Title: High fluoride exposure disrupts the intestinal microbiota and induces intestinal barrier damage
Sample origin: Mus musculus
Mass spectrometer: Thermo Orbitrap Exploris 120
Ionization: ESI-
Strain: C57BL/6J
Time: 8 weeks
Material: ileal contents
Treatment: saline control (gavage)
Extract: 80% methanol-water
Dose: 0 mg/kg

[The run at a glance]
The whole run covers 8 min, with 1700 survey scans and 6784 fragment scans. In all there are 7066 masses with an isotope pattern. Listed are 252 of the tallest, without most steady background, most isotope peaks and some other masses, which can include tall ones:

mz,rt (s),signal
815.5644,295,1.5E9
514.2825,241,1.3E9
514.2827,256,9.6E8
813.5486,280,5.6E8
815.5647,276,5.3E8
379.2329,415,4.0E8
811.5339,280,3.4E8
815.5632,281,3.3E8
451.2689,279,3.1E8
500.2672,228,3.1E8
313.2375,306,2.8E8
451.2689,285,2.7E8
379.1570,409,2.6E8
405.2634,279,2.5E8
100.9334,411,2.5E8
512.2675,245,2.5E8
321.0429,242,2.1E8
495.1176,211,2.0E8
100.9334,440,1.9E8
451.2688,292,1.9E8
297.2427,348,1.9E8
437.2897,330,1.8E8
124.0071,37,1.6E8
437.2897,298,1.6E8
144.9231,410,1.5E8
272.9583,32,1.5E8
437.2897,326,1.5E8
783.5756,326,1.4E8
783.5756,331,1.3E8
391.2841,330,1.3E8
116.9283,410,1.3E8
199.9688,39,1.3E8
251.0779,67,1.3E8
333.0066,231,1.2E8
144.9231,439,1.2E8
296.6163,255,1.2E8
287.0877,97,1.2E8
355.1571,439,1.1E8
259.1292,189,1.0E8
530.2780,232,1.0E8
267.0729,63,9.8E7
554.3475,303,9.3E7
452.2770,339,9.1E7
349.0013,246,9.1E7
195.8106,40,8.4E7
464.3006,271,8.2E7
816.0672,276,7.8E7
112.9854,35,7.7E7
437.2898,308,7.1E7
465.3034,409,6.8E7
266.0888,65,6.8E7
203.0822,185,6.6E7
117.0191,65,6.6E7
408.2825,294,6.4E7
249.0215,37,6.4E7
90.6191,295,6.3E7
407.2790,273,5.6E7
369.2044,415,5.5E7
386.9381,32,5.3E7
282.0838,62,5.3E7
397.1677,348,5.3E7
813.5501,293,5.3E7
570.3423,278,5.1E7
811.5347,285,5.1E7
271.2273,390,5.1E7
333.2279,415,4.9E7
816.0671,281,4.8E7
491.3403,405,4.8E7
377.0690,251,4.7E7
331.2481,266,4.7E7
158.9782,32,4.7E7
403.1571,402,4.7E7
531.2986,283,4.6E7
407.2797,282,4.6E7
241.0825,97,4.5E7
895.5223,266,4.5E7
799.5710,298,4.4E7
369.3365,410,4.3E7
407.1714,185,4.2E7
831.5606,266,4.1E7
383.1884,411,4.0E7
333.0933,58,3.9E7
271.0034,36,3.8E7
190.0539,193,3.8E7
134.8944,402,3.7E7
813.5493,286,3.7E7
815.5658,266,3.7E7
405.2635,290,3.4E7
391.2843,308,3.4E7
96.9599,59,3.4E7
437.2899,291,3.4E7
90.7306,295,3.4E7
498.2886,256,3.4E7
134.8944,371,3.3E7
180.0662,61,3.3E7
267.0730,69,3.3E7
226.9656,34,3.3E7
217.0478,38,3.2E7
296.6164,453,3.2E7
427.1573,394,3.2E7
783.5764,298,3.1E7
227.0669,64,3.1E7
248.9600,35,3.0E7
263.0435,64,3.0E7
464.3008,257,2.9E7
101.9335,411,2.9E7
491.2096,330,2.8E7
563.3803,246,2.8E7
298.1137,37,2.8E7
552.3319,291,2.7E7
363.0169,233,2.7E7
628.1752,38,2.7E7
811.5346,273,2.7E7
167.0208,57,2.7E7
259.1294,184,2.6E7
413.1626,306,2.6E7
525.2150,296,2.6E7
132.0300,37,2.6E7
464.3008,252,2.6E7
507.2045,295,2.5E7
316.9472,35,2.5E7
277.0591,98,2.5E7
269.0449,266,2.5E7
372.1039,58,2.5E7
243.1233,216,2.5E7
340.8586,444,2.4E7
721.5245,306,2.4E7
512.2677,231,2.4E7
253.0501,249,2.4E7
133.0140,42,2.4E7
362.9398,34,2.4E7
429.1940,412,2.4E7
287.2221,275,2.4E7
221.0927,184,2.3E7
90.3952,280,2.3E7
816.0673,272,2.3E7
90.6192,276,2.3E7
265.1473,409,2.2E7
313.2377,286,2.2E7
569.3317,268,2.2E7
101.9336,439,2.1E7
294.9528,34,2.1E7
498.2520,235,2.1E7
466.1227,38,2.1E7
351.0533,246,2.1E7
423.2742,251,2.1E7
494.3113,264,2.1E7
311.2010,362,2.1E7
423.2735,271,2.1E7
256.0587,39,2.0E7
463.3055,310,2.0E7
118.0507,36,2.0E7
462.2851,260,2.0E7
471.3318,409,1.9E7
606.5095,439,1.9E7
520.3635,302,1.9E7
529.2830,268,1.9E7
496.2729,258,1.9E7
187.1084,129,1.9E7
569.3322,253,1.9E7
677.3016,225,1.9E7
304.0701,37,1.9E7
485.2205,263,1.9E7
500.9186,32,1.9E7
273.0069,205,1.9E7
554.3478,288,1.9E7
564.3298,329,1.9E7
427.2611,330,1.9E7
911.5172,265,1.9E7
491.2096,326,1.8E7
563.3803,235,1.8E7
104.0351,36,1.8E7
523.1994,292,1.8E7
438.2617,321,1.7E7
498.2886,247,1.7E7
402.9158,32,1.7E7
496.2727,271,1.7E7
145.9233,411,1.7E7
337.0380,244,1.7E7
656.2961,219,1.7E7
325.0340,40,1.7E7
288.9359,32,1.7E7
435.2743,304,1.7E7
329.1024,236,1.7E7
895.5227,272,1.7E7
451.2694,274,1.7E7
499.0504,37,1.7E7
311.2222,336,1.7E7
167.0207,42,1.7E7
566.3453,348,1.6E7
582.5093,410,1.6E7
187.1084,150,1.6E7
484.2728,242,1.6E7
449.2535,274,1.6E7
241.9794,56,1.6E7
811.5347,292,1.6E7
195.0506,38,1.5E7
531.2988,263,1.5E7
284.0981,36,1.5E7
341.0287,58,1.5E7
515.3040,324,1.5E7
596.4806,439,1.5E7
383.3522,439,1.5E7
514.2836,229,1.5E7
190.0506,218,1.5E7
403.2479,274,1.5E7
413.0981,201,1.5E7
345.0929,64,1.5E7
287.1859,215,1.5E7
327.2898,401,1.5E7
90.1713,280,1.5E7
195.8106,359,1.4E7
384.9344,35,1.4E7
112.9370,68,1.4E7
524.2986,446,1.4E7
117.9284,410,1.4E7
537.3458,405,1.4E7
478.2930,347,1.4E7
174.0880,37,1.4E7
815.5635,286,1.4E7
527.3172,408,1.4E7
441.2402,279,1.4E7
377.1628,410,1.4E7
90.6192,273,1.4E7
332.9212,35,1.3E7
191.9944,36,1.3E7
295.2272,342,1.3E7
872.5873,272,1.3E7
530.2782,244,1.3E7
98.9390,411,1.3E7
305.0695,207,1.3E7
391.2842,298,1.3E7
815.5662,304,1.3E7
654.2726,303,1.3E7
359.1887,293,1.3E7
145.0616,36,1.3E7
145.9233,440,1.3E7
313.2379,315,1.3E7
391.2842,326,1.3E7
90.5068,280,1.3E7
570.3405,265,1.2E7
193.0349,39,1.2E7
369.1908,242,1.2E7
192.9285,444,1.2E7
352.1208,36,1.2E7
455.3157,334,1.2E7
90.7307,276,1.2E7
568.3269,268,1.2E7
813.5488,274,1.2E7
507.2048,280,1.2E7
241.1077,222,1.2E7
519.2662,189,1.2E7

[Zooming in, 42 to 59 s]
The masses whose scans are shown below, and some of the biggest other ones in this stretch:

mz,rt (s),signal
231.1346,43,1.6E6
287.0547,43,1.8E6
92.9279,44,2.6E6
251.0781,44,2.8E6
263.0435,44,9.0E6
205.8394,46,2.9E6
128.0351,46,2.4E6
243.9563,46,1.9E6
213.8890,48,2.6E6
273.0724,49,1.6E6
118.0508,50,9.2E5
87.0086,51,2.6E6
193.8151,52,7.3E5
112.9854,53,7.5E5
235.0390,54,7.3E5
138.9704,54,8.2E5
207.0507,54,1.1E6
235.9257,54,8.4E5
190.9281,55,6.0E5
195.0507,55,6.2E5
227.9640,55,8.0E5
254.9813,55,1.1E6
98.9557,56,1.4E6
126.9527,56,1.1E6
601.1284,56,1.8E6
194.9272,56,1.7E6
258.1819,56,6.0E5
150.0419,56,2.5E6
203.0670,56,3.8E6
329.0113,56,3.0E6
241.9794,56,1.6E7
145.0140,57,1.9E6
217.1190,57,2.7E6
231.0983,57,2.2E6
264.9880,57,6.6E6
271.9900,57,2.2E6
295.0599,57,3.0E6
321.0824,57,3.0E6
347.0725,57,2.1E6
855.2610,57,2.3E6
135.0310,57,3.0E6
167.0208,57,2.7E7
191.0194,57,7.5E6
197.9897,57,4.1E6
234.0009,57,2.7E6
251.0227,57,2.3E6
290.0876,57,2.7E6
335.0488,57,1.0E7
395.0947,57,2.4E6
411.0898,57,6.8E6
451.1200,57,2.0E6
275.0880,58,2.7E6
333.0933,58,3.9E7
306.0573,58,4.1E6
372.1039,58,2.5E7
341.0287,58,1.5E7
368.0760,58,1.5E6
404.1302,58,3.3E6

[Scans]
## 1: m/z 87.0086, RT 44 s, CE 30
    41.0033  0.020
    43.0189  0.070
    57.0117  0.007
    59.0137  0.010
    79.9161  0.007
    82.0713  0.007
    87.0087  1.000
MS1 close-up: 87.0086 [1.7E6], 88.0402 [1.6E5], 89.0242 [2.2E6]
Ion formula C3H3O3-; adduct and structure open. May be an in-source fragment. Confidence 1.00.
Peak formulas, by exact mass:
  m/z 87.0087 C3H3O3- (precursor)
  m/z 59.0137 C2H3O2- (CO lost)
  m/z 43.0189 C2H3O- (CO2 lost)
  m/z 41.0033 C2HO- (CH2O2 lost)

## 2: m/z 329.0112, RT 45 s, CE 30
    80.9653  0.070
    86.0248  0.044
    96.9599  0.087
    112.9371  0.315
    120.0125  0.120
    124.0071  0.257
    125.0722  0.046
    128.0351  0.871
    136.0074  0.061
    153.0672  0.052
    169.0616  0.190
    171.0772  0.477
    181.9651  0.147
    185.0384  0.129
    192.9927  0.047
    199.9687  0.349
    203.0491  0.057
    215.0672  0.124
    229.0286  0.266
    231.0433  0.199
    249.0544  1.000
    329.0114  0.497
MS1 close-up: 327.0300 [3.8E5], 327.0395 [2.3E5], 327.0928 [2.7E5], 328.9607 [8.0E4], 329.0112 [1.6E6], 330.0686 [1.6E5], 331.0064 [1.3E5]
C8H13N2O8S2-; most likely C8H14N2O8S2 as [M-H]-. No structure assigned. Confidence 1.00. Likely class: Carboxylic acids and derivatives.
Peak formulas, by exact mass:
  m/z 329.0114 C8H13N2O8S2- (precursor)
  m/z 249.0544 C8H13N2O5S- (SO3 lost)
  m/z 231.0433 C8H11N2O4S- (H2O4S lost)
  m/z 229.0286 C8H9N2O4S-
  m/z 215.0672 C8H11N2O5-
  m/z 203.0491 C7H11N2O3S-
  m/z 199.9687 C3H6NO5S2-
  m/z 192.9927 C4H5N2O5S-
  m/z 185.0384 C7H9N2O2S-
  m/z 171.0772 C7H11N2O3-
  m/z 169.0616 C7H9N2O3-
  m/z 153.0672 C7H9N2O2-
  m/z 136.0074 C3H6NO3S-
  m/z 128.0351 C5H6NO3-
  m/z 125.0722 C6H9N2O-
  m/z 124.0071 C2H6NO3S-
  m/z 120.0125 C3H6NO2S-
  m/z 112.9371 HO3S2-
  m/z 96.9599 HO4S-
  m/z 86.0248 C3H4NO2-
  m/z 80.9653 HO3S-
Candidates for C8H14N2O8S2 [M-H]-, with the chance of each:
  NC(CCC(=O)NC(CSS(=O)(=O)O)C(=O)O)C(=O)O (in silico), p=22%
  NC(CSS(=O)(=O)O)C(=O)NC(CCC(=O)O)C(=O)O, p=3%
  something else, p=75%

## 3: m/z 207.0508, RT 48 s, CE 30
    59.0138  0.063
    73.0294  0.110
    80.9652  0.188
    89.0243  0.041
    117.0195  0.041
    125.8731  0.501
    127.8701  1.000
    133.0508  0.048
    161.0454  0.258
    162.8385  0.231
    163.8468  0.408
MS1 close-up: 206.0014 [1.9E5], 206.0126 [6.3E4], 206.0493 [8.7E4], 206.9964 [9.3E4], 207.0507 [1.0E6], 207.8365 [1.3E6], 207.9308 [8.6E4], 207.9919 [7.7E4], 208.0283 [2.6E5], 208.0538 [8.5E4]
Best ion formula, uncertain: C7H11O7-. Some main peaks are unassigned, so the spectrum may be mixed. The spectrum may be mixed.

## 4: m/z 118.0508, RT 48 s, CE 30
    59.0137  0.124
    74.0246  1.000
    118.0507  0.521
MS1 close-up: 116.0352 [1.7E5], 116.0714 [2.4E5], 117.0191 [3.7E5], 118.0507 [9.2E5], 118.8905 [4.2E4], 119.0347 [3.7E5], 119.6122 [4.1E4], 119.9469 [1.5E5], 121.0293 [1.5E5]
Tentatively threonine, CC(O)C(N)C(=O)O (C4H9NO3, [M-H]-). Confidence 0.70. Likely class: Carboxylic acids and derivatives.
Peak formulas, by exact mass:
  m/z 118.0507 C4H8NO3- (precursor)
  m/z 74.0246 C2H4NO2- (C2H4O lost)
  m/z 59.0137 C2H3O2- (C2H5NO lost)
Candidates for C4H9NO3 [M-H]-, with the chance of each:
  threonine, CC(O)C(N)C(=O)O, p=70%
  something else, p=30%

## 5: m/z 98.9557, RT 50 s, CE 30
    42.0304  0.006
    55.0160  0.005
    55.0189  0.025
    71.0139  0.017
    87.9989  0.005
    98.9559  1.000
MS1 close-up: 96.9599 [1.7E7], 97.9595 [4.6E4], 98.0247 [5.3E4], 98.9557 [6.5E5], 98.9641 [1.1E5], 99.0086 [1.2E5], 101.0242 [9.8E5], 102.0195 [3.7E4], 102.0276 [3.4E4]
Unknown.

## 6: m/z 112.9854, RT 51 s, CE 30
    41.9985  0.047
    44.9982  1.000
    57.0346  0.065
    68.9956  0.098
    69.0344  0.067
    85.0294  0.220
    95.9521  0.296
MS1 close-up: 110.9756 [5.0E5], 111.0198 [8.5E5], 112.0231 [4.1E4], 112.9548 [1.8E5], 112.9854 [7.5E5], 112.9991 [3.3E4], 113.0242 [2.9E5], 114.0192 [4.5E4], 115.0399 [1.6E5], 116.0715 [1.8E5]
C2F3O2-; most likely C2HF3O2 as [M-H]-. No structure assigned. Some main peaks are unassigned, so the spectrum may be mixed.

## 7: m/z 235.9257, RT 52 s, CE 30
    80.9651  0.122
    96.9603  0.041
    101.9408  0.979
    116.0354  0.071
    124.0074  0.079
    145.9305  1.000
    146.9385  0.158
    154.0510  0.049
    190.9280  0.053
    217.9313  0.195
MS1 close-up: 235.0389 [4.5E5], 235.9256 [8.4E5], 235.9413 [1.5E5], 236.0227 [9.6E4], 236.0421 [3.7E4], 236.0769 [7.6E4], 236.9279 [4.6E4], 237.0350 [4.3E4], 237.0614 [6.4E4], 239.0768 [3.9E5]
Reads as inorganic or metal-containing ion. Confidence 0.80.

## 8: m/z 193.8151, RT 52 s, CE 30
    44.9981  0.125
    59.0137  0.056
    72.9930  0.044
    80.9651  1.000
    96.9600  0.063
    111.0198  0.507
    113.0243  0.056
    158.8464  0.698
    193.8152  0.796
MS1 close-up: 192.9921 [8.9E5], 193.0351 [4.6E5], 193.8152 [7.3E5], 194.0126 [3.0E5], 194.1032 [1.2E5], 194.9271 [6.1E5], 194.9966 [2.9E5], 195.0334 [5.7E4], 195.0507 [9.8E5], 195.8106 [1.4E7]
Unknown. The spectrum may be mixed.

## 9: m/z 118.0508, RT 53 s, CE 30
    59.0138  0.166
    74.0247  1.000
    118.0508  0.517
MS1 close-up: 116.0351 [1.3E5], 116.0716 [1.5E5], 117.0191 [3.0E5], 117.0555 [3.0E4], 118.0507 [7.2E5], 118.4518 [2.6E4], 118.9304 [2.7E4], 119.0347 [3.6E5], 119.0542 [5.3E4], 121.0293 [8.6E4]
Tentatively threonine, CC(O)C(N)C(=O)O (C4H9NO3, [M-H]-). Confidence 0.70. Likely class: Carboxylic acids and derivatives.
Peak formulas, by exact mass:
  m/z 118.0508 C4H8NO3- (precursor)
  m/z 74.0247 C2H4NO2- (C2H4O lost)
  m/z 59.0138 C2H3O2- (C2H5NO lost)
Candidates for C4H9NO3 [M-H]-, with the chance of each:
  threonine, CC(O)C(N)C(=O)O, p=70%
  something else, p=30%

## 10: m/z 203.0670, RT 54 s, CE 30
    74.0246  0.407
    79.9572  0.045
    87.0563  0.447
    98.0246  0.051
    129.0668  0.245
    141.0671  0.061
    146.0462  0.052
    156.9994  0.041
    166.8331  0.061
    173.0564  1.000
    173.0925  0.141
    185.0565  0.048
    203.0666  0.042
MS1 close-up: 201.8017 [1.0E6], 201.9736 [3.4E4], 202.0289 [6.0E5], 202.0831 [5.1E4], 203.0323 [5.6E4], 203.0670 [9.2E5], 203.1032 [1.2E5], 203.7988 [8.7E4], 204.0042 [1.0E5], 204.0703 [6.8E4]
Tentatively 2-[[(2S)-2-acetamido-3-hydroxypropanoyl]amino]acetic acid, CC(=O)NC(CO)C(=O)NCC(=O)O or a related isomer (C7H12N2O5, [M-H]-). Confidence 0.53. Likely class: Carboxylic acids and derivatives.
Peak formulas, by exact mass:
  m/z 203.0666 C7H11N2O5- (precursor)
  m/z 185.0565 C7H9N2O4- (H2O lost)
  m/z 173.0564 C6H9N2O4- (CH2O lost)
  m/z 146.0462 C5H8NO4- (C2H3NO lost)
  m/z 141.0671 C6H9N2O2- (CH2O3 lost)
  m/z 129.0668 C5H9N2O2- (C2H2O3 lost)
  m/z 98.0246 C4H4NO2-
  m/z 87.0563 C3H7N2O-
  m/z 74.0246 C2H4NO2-

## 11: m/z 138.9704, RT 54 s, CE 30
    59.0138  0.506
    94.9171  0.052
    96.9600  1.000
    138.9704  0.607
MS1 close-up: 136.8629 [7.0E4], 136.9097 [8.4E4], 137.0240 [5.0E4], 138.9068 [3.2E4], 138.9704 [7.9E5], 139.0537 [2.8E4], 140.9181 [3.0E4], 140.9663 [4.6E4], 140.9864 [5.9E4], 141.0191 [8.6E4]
C2H3O5S-; most likely C2H4O5S as [M-H]-. No structure assigned. Confidence 0.88.
Peak formulas, by exact mass:
  m/z 138.9704 C2H3O5S- (precursor)
  m/z 96.9600 HO4S- (C2H2O lost)
  m/z 59.0138 C2H3O2- (SO3 lost)
Candidates for C2H4O5S [M-H]-, with the chance of each:
  acetoxysulfonic acid, CC(=O)OS(=O)(=O)O, p=11%
  something else, p=89%

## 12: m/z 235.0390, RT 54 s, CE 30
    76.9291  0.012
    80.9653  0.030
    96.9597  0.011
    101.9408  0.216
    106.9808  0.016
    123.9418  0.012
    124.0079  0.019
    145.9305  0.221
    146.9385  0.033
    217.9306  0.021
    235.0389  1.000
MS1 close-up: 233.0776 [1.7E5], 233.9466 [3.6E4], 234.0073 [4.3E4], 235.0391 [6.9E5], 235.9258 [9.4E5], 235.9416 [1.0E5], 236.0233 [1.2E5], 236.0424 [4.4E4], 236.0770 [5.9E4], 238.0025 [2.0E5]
Reads as inorganic or metal-containing ion. Confidence 0.80.

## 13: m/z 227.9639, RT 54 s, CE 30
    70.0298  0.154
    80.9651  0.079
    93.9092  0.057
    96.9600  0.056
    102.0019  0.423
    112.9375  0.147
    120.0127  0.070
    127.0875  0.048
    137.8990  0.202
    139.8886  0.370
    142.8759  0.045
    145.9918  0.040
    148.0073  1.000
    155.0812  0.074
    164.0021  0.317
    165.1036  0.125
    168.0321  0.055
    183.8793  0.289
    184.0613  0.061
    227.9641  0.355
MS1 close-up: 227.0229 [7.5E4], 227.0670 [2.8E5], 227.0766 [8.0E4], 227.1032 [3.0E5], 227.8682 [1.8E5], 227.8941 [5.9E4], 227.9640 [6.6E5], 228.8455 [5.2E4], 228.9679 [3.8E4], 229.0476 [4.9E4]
C4H6NO6S2-; most likely C4H7NO6S2 as [M-H]-. No structure assigned. Confidence 0.96. Likely class: Carboxylic acids and derivatives.
Peak formulas, by exact mass:
  m/z 227.9641 C4H6NO6S2- (precursor)
  m/z 164.0021 C4H6NO4S- (O2S lost)
  m/z 148.0073 C4H6NO3S- (SO3 lost)
  m/z 145.9918 C4H4NO3S- (H2O3S lost)
  m/z 120.0127 C3H6NO2S-
  m/z 112.9375 HO3S2-
  m/z 102.0019 C3H4NOS-
  m/z 96.9600 HO4S-
  m/z 80.9651 HO3S-
  m/z 70.0298 C3H4NO-
Candidates for C4H7NO6S2 [M-H]-, with the chance of each:
  O=CNC(CSS(=O)(=O)O)C(=O)O (in silico), p=13%
  something else, p=87%

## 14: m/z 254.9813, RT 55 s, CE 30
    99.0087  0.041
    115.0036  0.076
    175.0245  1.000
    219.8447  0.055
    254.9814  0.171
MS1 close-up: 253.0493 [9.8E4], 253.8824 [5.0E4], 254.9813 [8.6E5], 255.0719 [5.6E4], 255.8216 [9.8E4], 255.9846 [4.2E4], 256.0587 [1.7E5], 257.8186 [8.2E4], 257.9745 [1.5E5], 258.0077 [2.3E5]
C6H7O9S-; most likely C6H8O9S as [M-H]-. No structure assigned. Confidence 0.97.
Peak formulas, by exact mass:
  m/z 254.9814 C6H7O9S- (precursor)
  m/z 175.0245 C6H7O6- (SO3 lost)
  m/z 115.0036 C4H3O4-
  m/z 99.0087 C4H3O3-
Candidates for C6H8O9S [M-H]-, with the chance of each:
  ascorbic acid 2-sulfate, O=C1OC(C(O)CO)C(O)=C1OS(=O)(=O)O, p=26%
  Ascorbic acid 3-sulfate, O=C1OC(C(O)CO)C(OS(=O)(=O)O)=C1O, p=8%
  something else, p=66%

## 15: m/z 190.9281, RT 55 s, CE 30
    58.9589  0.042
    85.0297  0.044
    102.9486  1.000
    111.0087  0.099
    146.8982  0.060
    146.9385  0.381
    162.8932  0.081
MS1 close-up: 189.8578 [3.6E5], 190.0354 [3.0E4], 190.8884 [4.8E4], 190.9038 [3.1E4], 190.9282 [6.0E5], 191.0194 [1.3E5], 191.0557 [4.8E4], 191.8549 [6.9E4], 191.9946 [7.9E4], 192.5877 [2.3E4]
Reads as inorganic or metal-containing ion. Confidence 0.80.

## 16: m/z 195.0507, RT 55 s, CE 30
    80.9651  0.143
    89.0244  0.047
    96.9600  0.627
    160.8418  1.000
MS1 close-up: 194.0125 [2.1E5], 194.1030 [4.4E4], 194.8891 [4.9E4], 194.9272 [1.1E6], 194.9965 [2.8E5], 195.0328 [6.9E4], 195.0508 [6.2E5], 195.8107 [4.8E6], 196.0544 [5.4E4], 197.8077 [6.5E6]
Best ion formula, uncertain: C6H11O7-. Some main peaks are unassigned, so the spectrum may be mixed. The spectrum may be mixed.

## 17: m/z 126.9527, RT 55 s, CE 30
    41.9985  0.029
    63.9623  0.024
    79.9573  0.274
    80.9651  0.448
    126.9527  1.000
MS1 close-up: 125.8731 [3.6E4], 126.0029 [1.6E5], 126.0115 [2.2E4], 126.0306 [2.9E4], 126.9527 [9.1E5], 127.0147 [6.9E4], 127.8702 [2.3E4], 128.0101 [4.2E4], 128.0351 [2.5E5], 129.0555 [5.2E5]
CH3O3S2-; most likely CH4O3S2 as [M-H]-. No structure assigned. Confidence 0.99.
Peak formulas, by exact mass:
  m/z 126.9527 CH3O3S2- (precursor)
  m/z 80.9651 HO3S- (CH2S lost)
Candidates for CH4O3S2 [M-H]-, with the chance of each:
  sulfanylmethanesulfonic acid, O=S(=O)(O)CS, p=38%
  sulfosulfanylmethane, CSS(=O)(=O)O, p=37%
  something else, p=25%

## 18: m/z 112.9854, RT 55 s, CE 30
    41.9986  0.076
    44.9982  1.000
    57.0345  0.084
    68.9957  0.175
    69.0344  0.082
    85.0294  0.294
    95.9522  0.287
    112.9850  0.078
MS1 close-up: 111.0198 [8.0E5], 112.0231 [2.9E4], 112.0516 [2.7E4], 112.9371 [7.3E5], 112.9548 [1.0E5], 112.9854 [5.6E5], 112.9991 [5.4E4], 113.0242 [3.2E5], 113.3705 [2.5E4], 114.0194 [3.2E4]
C2F3O2-; most likely C2HF3O2 as [M-H]-. No structure assigned. The spectrum may be mixed.

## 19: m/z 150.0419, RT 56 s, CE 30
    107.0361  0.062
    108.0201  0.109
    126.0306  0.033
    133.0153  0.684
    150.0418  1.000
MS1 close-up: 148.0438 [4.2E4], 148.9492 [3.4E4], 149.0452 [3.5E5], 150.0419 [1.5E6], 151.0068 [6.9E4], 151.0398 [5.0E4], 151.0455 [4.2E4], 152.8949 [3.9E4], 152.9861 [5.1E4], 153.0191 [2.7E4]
Ion formula C5H4N5O-; adduct and structure open. Confidence 1.00.
Peak formulas, by exact mass:
  m/z 150.0418 C5H4N5O- (precursor)
  m/z 108.0201 C4H2N3O- (CH2N2 lost)
  m/z 107.0361 C4H3N4- (HNCO lost)

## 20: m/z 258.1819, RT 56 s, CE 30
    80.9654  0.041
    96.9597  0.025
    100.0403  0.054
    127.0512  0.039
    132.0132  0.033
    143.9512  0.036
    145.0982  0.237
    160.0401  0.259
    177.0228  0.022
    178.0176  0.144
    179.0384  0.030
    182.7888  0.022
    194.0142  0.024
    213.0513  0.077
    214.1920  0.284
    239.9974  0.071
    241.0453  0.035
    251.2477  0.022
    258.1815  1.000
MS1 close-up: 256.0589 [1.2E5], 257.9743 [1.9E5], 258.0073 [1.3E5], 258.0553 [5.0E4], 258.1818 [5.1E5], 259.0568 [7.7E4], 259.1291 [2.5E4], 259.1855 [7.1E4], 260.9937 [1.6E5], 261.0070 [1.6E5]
Mass differences fit CO2 to 214.1920.

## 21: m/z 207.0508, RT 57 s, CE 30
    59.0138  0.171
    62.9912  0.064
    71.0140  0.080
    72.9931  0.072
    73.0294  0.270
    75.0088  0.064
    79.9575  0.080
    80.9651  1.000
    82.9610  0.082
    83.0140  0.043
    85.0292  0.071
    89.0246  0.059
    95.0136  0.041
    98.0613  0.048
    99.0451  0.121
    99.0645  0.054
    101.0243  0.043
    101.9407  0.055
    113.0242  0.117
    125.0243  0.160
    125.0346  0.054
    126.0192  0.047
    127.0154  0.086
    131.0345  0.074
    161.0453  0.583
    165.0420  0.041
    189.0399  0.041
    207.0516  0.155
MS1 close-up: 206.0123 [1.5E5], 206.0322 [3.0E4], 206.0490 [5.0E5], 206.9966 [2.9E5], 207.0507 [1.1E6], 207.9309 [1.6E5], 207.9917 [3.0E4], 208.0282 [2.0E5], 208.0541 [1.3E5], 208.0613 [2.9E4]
Ion formula C7H11O7-; adduct and structure open. Confidence 0.99.
Peak formulas, by exact mass:
  m/z 207.0516 C7H11O7- (precursor)
  m/z 189.0399 C7H9O6- (H2O lost)
  m/z 161.0453 C6H9O5- (CH2O2 lost)
  m/z 131.0345 C5H7O4- (C2H4O3 lost)
  m/z 125.0243 C6H5O3-
  m/z 113.0242 C5H5O3- (C2H6O4 lost)
  m/z 101.0243 C4H5O3-
  m/z 99.0451 C5H7O2-
  m/z 95.0136 C5H3O2-
  m/z 89.0246 C3H5O3-
  m/z 85.0292 C4H5O2-
  m/z 83.0140 C4H3O2-
  m/z 75.0088 C2H3O3-
  m/z 73.0294 C3H5O2-
  m/z 72.9931 C2HO3-
  m/z 71.0140 C3H3O2-
  m/z 59.0138 C2H3O2-

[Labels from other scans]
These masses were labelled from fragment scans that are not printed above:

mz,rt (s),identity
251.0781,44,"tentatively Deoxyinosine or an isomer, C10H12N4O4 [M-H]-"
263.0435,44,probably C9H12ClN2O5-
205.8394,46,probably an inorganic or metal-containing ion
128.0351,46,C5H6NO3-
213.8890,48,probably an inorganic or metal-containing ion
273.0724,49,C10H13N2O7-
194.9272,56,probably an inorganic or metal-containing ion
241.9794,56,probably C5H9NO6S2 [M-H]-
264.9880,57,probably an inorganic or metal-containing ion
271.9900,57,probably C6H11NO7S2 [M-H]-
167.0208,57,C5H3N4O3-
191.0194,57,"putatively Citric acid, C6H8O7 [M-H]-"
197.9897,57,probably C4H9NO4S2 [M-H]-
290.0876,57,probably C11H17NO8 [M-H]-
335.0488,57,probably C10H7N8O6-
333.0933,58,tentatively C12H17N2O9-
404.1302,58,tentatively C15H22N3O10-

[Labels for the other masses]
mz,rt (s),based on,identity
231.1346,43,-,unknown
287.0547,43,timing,probably [M+Cl]- of the molecule that gives 251.0781 (tentatively Deoxyinosine or an isomer)
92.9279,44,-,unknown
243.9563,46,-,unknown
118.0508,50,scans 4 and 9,"tentatively threonine, C4H9NO3 [M-H]-"
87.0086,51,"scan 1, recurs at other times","C3H3O3- (perhaps background, or a peak's tail)"
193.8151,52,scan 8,unknown
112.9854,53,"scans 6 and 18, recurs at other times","probably C2HF3O2 [M-H]- (the spectrum may be mixed) (perhaps background, or a peak's tail)"
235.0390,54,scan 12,probably an inorganic or metal-containing ion
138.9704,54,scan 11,probably C2H4O5S [M-H]-
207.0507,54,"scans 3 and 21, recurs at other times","tentatively C7H11O7- (the spectrum may be mixed) (perhaps background, or a peak's tail)"
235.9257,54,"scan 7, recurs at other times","probably an inorganic or metal-containing ion (perhaps background, or a peak's tail)"
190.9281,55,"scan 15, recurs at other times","probably an inorganic or metal-containing ion (perhaps background, or a peak's tail)"
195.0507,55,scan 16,tentatively C6H11O7- (the spectrum may be mixed)
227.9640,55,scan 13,probably C4H7NO6S2 [M-H]-
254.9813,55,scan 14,probably C6H8O9S [M-H]-
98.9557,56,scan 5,unknown
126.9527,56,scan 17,probably CH4O3S2 [M-H]-
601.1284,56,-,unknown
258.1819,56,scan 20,unknown
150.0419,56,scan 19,C5H4N5O-
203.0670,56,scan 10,"tentatively 2-[[(2S)-2-acetamido-3-hydroxypropanoyl]amino]acetic acid or an isomer, C7H12N2O5 [M-H]-"
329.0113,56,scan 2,probably C8H14N2O8S2 [M-H]-
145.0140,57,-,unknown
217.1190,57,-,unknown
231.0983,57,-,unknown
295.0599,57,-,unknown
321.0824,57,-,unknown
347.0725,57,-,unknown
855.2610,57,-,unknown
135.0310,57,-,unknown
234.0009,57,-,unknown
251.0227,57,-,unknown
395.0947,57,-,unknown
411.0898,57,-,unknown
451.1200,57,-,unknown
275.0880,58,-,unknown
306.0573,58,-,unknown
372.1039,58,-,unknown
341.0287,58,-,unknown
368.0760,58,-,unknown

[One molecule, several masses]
- At 44 s, 2 masses probably come from one molecule, tentatively Deoxyinosine or an isomer (C10H12N4O4): 251.0781 [M-H]- and 287.0547 [M+Cl]-.